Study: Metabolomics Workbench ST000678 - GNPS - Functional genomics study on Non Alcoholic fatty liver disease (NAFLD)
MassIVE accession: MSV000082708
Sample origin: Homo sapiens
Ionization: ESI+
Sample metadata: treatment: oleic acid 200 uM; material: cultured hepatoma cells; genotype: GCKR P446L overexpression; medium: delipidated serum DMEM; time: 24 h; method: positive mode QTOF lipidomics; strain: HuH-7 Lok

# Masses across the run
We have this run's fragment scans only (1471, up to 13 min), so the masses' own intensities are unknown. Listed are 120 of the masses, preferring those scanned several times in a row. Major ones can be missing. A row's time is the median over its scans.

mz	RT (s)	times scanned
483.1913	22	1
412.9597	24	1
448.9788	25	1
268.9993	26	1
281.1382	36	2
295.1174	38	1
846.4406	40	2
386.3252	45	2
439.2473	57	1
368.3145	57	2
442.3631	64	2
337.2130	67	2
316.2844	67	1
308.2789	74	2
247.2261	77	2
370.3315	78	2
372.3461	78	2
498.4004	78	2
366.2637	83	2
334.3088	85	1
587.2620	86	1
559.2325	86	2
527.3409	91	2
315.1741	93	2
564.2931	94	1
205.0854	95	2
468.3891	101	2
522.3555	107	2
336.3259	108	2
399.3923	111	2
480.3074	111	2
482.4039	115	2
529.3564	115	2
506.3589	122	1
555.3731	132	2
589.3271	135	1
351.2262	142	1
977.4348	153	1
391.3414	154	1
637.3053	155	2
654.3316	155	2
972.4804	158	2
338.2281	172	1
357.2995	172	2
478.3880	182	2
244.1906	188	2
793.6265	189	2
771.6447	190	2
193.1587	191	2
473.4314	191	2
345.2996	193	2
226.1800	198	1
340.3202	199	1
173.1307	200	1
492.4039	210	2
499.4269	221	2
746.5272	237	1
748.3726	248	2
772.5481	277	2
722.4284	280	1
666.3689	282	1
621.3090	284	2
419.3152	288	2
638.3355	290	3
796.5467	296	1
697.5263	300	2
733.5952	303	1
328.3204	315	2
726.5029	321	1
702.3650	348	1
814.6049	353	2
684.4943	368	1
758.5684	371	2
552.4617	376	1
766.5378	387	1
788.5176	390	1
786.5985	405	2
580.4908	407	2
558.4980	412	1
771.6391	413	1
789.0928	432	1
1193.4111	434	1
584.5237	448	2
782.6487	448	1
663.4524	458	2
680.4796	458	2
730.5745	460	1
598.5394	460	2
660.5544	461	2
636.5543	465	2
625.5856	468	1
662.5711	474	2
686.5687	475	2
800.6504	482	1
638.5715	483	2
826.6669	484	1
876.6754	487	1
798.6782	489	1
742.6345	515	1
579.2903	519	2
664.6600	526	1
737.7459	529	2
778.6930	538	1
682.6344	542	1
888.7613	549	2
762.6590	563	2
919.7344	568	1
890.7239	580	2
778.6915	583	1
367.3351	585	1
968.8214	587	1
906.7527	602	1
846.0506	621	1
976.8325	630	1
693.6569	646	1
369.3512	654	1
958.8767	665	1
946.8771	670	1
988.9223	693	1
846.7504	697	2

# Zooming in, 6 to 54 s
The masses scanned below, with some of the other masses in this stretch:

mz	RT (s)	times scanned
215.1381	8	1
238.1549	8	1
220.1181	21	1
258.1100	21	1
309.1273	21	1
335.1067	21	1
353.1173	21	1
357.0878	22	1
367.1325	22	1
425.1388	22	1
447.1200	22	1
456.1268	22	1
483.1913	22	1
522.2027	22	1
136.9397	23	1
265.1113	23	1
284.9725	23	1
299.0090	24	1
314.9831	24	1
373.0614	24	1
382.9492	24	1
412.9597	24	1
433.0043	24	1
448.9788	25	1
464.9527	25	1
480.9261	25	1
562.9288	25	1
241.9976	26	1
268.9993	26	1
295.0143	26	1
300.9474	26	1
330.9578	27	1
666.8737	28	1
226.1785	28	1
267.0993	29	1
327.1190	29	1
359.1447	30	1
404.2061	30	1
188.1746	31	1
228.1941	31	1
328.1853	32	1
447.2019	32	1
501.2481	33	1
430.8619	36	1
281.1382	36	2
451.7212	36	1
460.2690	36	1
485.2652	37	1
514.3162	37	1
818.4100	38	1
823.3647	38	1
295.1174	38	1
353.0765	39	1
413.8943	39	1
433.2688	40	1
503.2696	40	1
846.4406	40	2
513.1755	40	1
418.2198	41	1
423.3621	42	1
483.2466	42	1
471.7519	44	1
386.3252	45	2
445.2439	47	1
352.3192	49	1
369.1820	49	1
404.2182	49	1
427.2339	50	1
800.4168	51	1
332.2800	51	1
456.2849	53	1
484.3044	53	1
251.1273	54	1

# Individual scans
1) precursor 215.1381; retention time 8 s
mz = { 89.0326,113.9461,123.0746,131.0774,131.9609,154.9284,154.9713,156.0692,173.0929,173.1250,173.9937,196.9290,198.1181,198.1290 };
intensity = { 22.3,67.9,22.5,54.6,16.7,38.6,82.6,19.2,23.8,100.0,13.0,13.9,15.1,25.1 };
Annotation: Tentative composition C10H19N2O3+. Another ion of the same compound would help confirm this.

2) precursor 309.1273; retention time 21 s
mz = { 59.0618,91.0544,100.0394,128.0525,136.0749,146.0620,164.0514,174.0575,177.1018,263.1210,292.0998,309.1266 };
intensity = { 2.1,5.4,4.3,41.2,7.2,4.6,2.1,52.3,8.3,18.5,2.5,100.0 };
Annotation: Likely benzylpenilloic acid, CC1(C)SC(CNC(=O)Cc2ccccc2)NC1C(=O)O (C15H20N2O3S, [M+H]+). Likely class: Carboxylic acids and derivatives.
Structure candidates for C15H20N2O3S [M+H]+, most likely first:
benzylpenilloic acid, CC1(C)SC(CNC(=O)Cc2ccccc2)NC1C(=O)O (0.77)
something else (0.23)
Assigned peaks:
m/z 309.1266 precursor
m/z 292.0998 C15H18NO3S+ (loss of NH3)
m/z 263.1210 C14H19N2OS+ (loss of CH2O2)
m/z 177.1018 C10H13N2O+
m/z 174.0575 C7H12NO2S+
m/z 136.0749 C8H10NO+
m/z 128.0525 C6H10NS+
m/z 100.0394 C4H6NO2+
m/z 91.0544 C7H7+ benzyl/tropylium

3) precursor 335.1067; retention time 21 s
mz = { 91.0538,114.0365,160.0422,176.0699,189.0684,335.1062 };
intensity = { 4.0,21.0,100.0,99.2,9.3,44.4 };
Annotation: Neutral formula C16H18N2O4S ([M+H]+); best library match Penicillin G, SMILES C1(C(=O)O)N2C(=O)C(NC(=O)Cc3ccccc3)C2SC1(C)C. Compound class: Carboxylic acids and derivatives.
Assigned peaks:
m/z 335.1062 precursor
m/z 176.0699 C10H10NO2+
m/z 160.0422 C6H10NO2S+
m/z 114.0365 C5H8NS+
m/z 91.0538 C7H7+ benzyl/tropylium

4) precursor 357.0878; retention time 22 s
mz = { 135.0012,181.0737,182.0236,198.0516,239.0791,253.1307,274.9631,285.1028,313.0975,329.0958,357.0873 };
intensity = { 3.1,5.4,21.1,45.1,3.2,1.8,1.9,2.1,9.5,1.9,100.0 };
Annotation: Appears at about the same time as scan 3, and the two masses fit one molecule, C16H18N2O4S, as [M+H]+ there and [M+Na]+ here. Likely Penicillin G, CC1(C)SC2C(NC(=O)Cc3ccccc3)C(=O)N2C1C(=O)O or a close isomer (C16H18N2O4S, [M+Na]+). Likely class: Peptidomimetics.
Assigned peaks:
m/z 357.0873 precursor
m/z 313.0975 C15H18N2NaO2S+ (loss of CO2)
m/z 285.1028 C14H18N2NaOS+ (loss of C2O3)
m/z 239.0791 C12H12N2NaO2+
m/z 198.0516 C10H9NNaO2+
m/z 181.0737 C10H10N2Na+

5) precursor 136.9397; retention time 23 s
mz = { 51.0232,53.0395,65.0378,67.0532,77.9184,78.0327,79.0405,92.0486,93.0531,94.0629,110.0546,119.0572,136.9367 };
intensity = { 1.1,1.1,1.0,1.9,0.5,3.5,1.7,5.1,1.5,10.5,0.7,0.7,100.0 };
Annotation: No confident match or formula.

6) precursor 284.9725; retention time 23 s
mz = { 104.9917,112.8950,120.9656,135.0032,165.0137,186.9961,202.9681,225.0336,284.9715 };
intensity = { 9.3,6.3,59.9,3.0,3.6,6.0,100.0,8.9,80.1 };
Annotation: Likely inorganic or metal-containing ion.

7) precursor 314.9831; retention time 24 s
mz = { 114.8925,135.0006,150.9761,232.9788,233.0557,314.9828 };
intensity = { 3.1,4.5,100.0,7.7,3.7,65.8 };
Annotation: Likely inorganic or metal-containing ion.

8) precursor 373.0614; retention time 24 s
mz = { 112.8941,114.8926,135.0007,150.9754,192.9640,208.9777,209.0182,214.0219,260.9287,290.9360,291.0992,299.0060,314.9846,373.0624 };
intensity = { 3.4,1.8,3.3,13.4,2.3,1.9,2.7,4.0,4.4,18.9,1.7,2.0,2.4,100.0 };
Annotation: Appears at about the same time as scan 3, and together they fit one molecule, C16H18N2O4S, as [M+H]+ there and [M+K]+ here. That would make the ion C16H18KN2O4S+.

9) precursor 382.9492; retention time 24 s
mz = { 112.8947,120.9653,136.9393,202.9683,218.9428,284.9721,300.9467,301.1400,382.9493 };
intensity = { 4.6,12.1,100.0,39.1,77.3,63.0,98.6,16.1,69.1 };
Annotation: Likely inorganic or metal-containing ion.

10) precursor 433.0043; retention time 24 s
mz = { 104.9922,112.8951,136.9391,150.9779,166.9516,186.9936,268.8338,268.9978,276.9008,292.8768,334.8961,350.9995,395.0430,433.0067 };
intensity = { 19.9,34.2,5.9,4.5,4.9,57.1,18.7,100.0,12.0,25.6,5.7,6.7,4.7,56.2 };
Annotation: Likely inorganic or metal-containing ion.

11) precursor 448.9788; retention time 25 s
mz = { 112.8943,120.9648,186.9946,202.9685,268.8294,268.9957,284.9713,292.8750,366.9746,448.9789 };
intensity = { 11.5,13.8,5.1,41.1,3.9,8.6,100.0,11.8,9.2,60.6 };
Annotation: Likely inorganic or metal-containing ion.

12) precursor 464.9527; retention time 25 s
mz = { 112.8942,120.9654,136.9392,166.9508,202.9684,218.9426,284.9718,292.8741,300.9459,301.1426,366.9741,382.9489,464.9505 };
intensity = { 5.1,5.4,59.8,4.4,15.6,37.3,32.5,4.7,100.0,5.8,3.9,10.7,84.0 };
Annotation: Likely inorganic or metal-containing ion.

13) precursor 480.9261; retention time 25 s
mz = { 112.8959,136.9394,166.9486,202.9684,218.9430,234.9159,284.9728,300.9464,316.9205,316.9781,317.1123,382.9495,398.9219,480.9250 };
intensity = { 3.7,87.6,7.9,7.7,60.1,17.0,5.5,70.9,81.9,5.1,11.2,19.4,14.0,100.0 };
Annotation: Likely inorganic or metal-containing ion.

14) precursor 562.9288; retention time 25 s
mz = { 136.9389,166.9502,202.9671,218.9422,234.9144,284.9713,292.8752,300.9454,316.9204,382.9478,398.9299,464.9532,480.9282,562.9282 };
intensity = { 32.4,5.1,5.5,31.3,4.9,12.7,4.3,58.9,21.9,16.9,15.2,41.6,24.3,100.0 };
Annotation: Likely inorganic or metal-containing ion.

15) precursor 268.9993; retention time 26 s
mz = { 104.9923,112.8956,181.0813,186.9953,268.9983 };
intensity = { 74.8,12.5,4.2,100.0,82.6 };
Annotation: Likely salt cluster ion: C6H9O6Na4+.

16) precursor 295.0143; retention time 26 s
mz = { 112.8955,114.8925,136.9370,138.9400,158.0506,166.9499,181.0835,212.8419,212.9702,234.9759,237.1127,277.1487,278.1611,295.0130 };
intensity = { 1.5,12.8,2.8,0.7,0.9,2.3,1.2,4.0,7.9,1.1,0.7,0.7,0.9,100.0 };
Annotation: Likely inorganic or metal-containing ion.

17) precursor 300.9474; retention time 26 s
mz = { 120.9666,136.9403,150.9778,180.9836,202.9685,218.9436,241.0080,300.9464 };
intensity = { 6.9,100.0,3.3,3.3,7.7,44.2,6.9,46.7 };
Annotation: Likely inorganic or metal-containing ion.

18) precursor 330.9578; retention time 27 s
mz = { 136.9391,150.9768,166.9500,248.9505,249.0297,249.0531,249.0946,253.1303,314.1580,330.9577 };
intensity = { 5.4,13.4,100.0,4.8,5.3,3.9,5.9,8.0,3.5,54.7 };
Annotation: Likely inorganic or metal-containing ion.

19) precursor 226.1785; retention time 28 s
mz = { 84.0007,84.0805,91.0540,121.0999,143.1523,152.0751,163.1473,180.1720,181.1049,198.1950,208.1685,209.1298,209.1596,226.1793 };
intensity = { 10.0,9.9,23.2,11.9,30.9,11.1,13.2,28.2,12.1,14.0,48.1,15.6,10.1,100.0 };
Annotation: Tentative composition C13H24NO2+.

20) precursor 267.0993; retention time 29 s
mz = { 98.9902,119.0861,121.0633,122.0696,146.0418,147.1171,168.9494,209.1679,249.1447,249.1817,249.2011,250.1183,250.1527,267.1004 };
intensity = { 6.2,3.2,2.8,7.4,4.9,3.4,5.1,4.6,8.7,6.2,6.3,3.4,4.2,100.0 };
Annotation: Tentative composition C17H15O3+. The call may need more than this one scan.

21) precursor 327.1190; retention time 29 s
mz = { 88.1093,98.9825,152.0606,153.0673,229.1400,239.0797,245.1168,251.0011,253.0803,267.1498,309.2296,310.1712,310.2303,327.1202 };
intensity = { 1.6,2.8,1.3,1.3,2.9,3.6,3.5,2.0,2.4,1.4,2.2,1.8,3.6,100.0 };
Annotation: Tentative composition C14H19N2O7+. The call may need more than this one scan.

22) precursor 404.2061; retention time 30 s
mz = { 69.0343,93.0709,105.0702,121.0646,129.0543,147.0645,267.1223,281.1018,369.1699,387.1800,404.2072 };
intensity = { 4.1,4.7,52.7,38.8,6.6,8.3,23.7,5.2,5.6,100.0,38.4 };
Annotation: C22H30NO6+; most likely C22H26O6 as [M+NH4]+. No structure assigned.
Structure candidates for C22H26O6 [M+NH4]+, most likely first:
Cc1ccc(C2OC3COC(c4ccc(C)cc4)OC3C(C(O)CO)O2)cc1 (0.47)
Cc1cccc(C2OC3COC(c4cccc(C)c4)OC3C(C(O)CO)O2)c1 (0.06)
Cc1ccccc1C1OC2COC(c3ccccc3C)OC2C(C(O)CO)O1 (0.05)
Cc1ccc(C2OCC(C3OC(c4ccc(C)cc4)OC3C(O)CO)O2)cc1 (0.04)
something else (0.38)
Assigned peaks:
m/z 404.2072 precursor
m/z 387.1800 C22H27O6+ (loss of NH3)
m/z 369.1699 C22H25O5+ (loss of H2O + NH3)
m/z 281.1018 C14H17O6+
m/z 267.1223 C14H19O5+
m/z 147.0645 C6H11O4+
m/z 129.0543 C6H9O3+
m/z 121.0646 C8H9O+
m/z 105.0702 C8H9+
m/z 69.0343 C4H5O+

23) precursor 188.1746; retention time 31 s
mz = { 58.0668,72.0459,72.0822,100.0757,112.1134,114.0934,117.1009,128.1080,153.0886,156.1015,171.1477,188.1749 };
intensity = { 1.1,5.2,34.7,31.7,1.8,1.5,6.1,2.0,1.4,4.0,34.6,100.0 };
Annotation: Tentative composition C9H22N3O+. This scan alone may not settle the call.

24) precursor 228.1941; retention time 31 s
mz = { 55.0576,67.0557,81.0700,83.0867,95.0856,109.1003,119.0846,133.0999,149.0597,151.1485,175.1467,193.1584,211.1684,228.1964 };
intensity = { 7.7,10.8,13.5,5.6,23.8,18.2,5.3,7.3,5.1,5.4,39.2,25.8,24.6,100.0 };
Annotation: Composition C13H26NO2+; not identified further. Likely class: Fatty Acyls.
Assigned peaks:
m/z 228.1964 precursor
m/z 211.1684 C13H23O2+ (loss of NH3)
m/z 193.1584 C13H21O+ (loss of H2O + NH3)
m/z 151.1485 C11H19+ (loss of C2H7NO2)
m/z 119.0846 C9H11+
m/z 109.1003 C8H13+
m/z 95.0856 C7H11+
m/z 81.0700 C6H9+

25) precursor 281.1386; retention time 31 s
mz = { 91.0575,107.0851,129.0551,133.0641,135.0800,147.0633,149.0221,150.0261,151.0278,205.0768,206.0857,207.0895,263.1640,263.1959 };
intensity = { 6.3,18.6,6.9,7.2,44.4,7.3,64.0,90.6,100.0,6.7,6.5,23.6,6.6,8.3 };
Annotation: Neutral losses: C6H10O4 to 135.0800. Fragments with one fitting formula: 129.0551 C6H9O3+, 107.0851 C8H11+.

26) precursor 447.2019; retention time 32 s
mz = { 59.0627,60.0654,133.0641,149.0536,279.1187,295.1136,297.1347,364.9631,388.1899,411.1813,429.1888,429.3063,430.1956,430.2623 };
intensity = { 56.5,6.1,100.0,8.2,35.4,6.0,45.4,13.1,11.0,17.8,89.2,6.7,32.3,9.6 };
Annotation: C24H31O8+; most likely C24H30O8 as [M+H]+. No structure assigned.
Assigned peaks:
m/z 430.1956 C24H30O7+•
m/z 429.1888 C24H29O7+ (loss of H2O)
m/z 411.1813 C24H27O6+ (loss of 2 H2O)
m/z 388.1899 C22H28O6+•
m/z 297.1347 C15H21O6+
m/z 133.0641 C9H9O+

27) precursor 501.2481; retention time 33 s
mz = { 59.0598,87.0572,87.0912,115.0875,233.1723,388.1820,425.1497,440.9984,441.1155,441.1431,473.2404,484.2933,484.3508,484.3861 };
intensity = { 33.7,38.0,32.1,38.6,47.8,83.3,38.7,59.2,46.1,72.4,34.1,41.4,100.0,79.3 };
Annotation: Fragments with one fitting formula: 87.0912 C4H11N2+, 59.0598 C2H7N2+.

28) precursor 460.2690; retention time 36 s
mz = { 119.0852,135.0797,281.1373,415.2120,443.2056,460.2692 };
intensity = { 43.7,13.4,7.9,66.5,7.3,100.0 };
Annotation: Tentative composition C26H38NO6+.
Assigned peaks:
m/z 460.2692 precursor
m/z 415.2120 C24H31O6+ (loss of C2H7N)
m/z 281.1373 C15H21O5+
m/z 135.0797 C9H11O+
m/z 119.0852 C9H11+

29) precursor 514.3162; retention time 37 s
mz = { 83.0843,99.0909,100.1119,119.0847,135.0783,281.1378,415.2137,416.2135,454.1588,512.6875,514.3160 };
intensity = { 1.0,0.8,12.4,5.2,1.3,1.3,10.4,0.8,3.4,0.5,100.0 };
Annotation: Fragments with one fitting formula: 119.0847 C9H11+, 100.1119 C6H14N+, 99.0909 C5H11N2+, 83.0843 C6H11+.

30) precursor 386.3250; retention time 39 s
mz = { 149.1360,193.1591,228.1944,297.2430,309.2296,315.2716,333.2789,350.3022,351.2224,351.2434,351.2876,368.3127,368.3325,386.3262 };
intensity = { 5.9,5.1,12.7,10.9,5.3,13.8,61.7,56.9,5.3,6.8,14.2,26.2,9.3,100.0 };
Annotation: Composition C22H44NO4+; not identified further.

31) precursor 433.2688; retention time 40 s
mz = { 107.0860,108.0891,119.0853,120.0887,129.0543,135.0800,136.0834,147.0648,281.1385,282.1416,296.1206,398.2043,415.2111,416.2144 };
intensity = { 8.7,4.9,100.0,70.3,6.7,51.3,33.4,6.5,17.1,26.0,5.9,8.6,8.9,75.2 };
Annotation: Fragments with one fitting formula: 119.0853 C9H11+, 107.0860 C8H11+.

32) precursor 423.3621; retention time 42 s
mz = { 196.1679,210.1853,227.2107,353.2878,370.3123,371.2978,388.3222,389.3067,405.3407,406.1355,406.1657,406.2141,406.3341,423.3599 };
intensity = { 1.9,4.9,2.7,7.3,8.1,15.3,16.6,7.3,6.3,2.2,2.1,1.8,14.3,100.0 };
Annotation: Neutral losses: NH3 to 406.3341.

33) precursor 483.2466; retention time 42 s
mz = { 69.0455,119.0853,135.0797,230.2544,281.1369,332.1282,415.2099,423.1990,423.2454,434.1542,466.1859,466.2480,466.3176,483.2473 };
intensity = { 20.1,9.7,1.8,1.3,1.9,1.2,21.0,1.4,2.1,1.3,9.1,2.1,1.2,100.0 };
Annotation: Fragments with one fitting formula: 119.0853 C9H11+, 69.0455 C3H5N2+.

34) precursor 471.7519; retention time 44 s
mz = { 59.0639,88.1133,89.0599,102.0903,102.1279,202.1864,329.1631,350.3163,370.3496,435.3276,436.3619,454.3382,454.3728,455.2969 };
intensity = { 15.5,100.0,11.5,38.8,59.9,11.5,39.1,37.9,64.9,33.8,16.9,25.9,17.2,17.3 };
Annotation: Fragments with one fitting formula: 102.1279 C6H16N+, 89.0599 C4H9O2+.

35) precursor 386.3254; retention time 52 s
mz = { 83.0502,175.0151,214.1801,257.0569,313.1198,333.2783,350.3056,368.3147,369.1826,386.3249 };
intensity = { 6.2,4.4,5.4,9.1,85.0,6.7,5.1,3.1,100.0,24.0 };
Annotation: Tentative composition C22H44NO4+. Another ion of the same compound would help confirm this. Some main peaks are unassigned, so the spectrum may be mixed.

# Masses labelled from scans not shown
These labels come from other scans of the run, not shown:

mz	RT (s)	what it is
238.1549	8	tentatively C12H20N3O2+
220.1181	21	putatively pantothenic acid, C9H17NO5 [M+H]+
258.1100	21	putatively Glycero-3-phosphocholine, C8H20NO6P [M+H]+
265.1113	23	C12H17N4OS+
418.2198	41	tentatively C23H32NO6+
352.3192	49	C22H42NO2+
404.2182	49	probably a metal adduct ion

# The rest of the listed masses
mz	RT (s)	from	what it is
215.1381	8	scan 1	tentatively C10H19N2O3+
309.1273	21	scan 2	likely benzylpenilloic acid, C15H20N2O3S [M+H]+
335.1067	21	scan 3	putatively Penicillin G, C16H18N2O4S [M+H]+
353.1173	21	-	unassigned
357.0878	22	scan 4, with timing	probably [M+Na]+ of the molecule that gives 335.1067 (putatively Penicillin G)
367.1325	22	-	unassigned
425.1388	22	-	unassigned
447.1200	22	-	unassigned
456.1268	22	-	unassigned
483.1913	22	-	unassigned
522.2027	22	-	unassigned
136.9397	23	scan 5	unassigned
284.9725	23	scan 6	probably an inorganic or metal-containing ion
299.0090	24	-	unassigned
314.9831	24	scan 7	probably an inorganic or metal-containing ion
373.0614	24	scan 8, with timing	probably [M+K]+ of the molecule that gives 335.1067 (putatively Penicillin G)
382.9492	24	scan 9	probably an inorganic or metal-containing ion
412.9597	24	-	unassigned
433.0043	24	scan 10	probably an inorganic or metal-containing ion
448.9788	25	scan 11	probably an inorganic or metal-containing ion
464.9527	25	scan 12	probably an inorganic or metal-containing ion
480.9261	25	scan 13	probably an inorganic or metal-containing ion
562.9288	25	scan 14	probably an inorganic or metal-containing ion
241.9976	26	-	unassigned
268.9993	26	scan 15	probably a salt cluster ion
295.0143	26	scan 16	probably an inorganic or metal-containing ion
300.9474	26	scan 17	probably an inorganic or metal-containing ion
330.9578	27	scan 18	probably an inorganic or metal-containing ion
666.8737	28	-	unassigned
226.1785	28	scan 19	tentatively C13H24NO2+
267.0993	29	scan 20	tentatively C17H15O3+
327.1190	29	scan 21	tentatively C14H19N2O7+
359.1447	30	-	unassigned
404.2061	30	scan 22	probably C22H26O6 [M+NH4]+
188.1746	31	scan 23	tentatively C9H22N3O+
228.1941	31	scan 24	C13H26NO2+
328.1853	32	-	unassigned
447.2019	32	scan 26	probably C24H30O8 [M+H]+
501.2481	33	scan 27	unassigned
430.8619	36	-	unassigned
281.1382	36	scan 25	unassigned
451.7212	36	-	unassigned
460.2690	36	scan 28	tentatively C26H38NO6+
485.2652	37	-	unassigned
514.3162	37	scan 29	unassigned
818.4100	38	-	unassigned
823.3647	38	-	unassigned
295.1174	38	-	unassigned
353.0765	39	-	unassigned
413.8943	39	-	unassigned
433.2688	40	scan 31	unassigned
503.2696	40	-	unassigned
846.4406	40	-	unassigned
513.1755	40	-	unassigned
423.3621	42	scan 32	unassigned
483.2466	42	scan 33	unassigned
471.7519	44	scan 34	unassigned
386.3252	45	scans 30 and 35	probably C22H44NO4+
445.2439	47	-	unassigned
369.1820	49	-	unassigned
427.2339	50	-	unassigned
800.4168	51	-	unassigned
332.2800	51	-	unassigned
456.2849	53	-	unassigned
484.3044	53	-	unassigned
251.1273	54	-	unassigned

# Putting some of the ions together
- At 21 s, 3 masses probably come from one molecule, putatively Penicillin G (C16H18N2O4S): 335.1067 [M+H]+, 357.0878 [M+Na]+ and 373.0614 [M+K]+.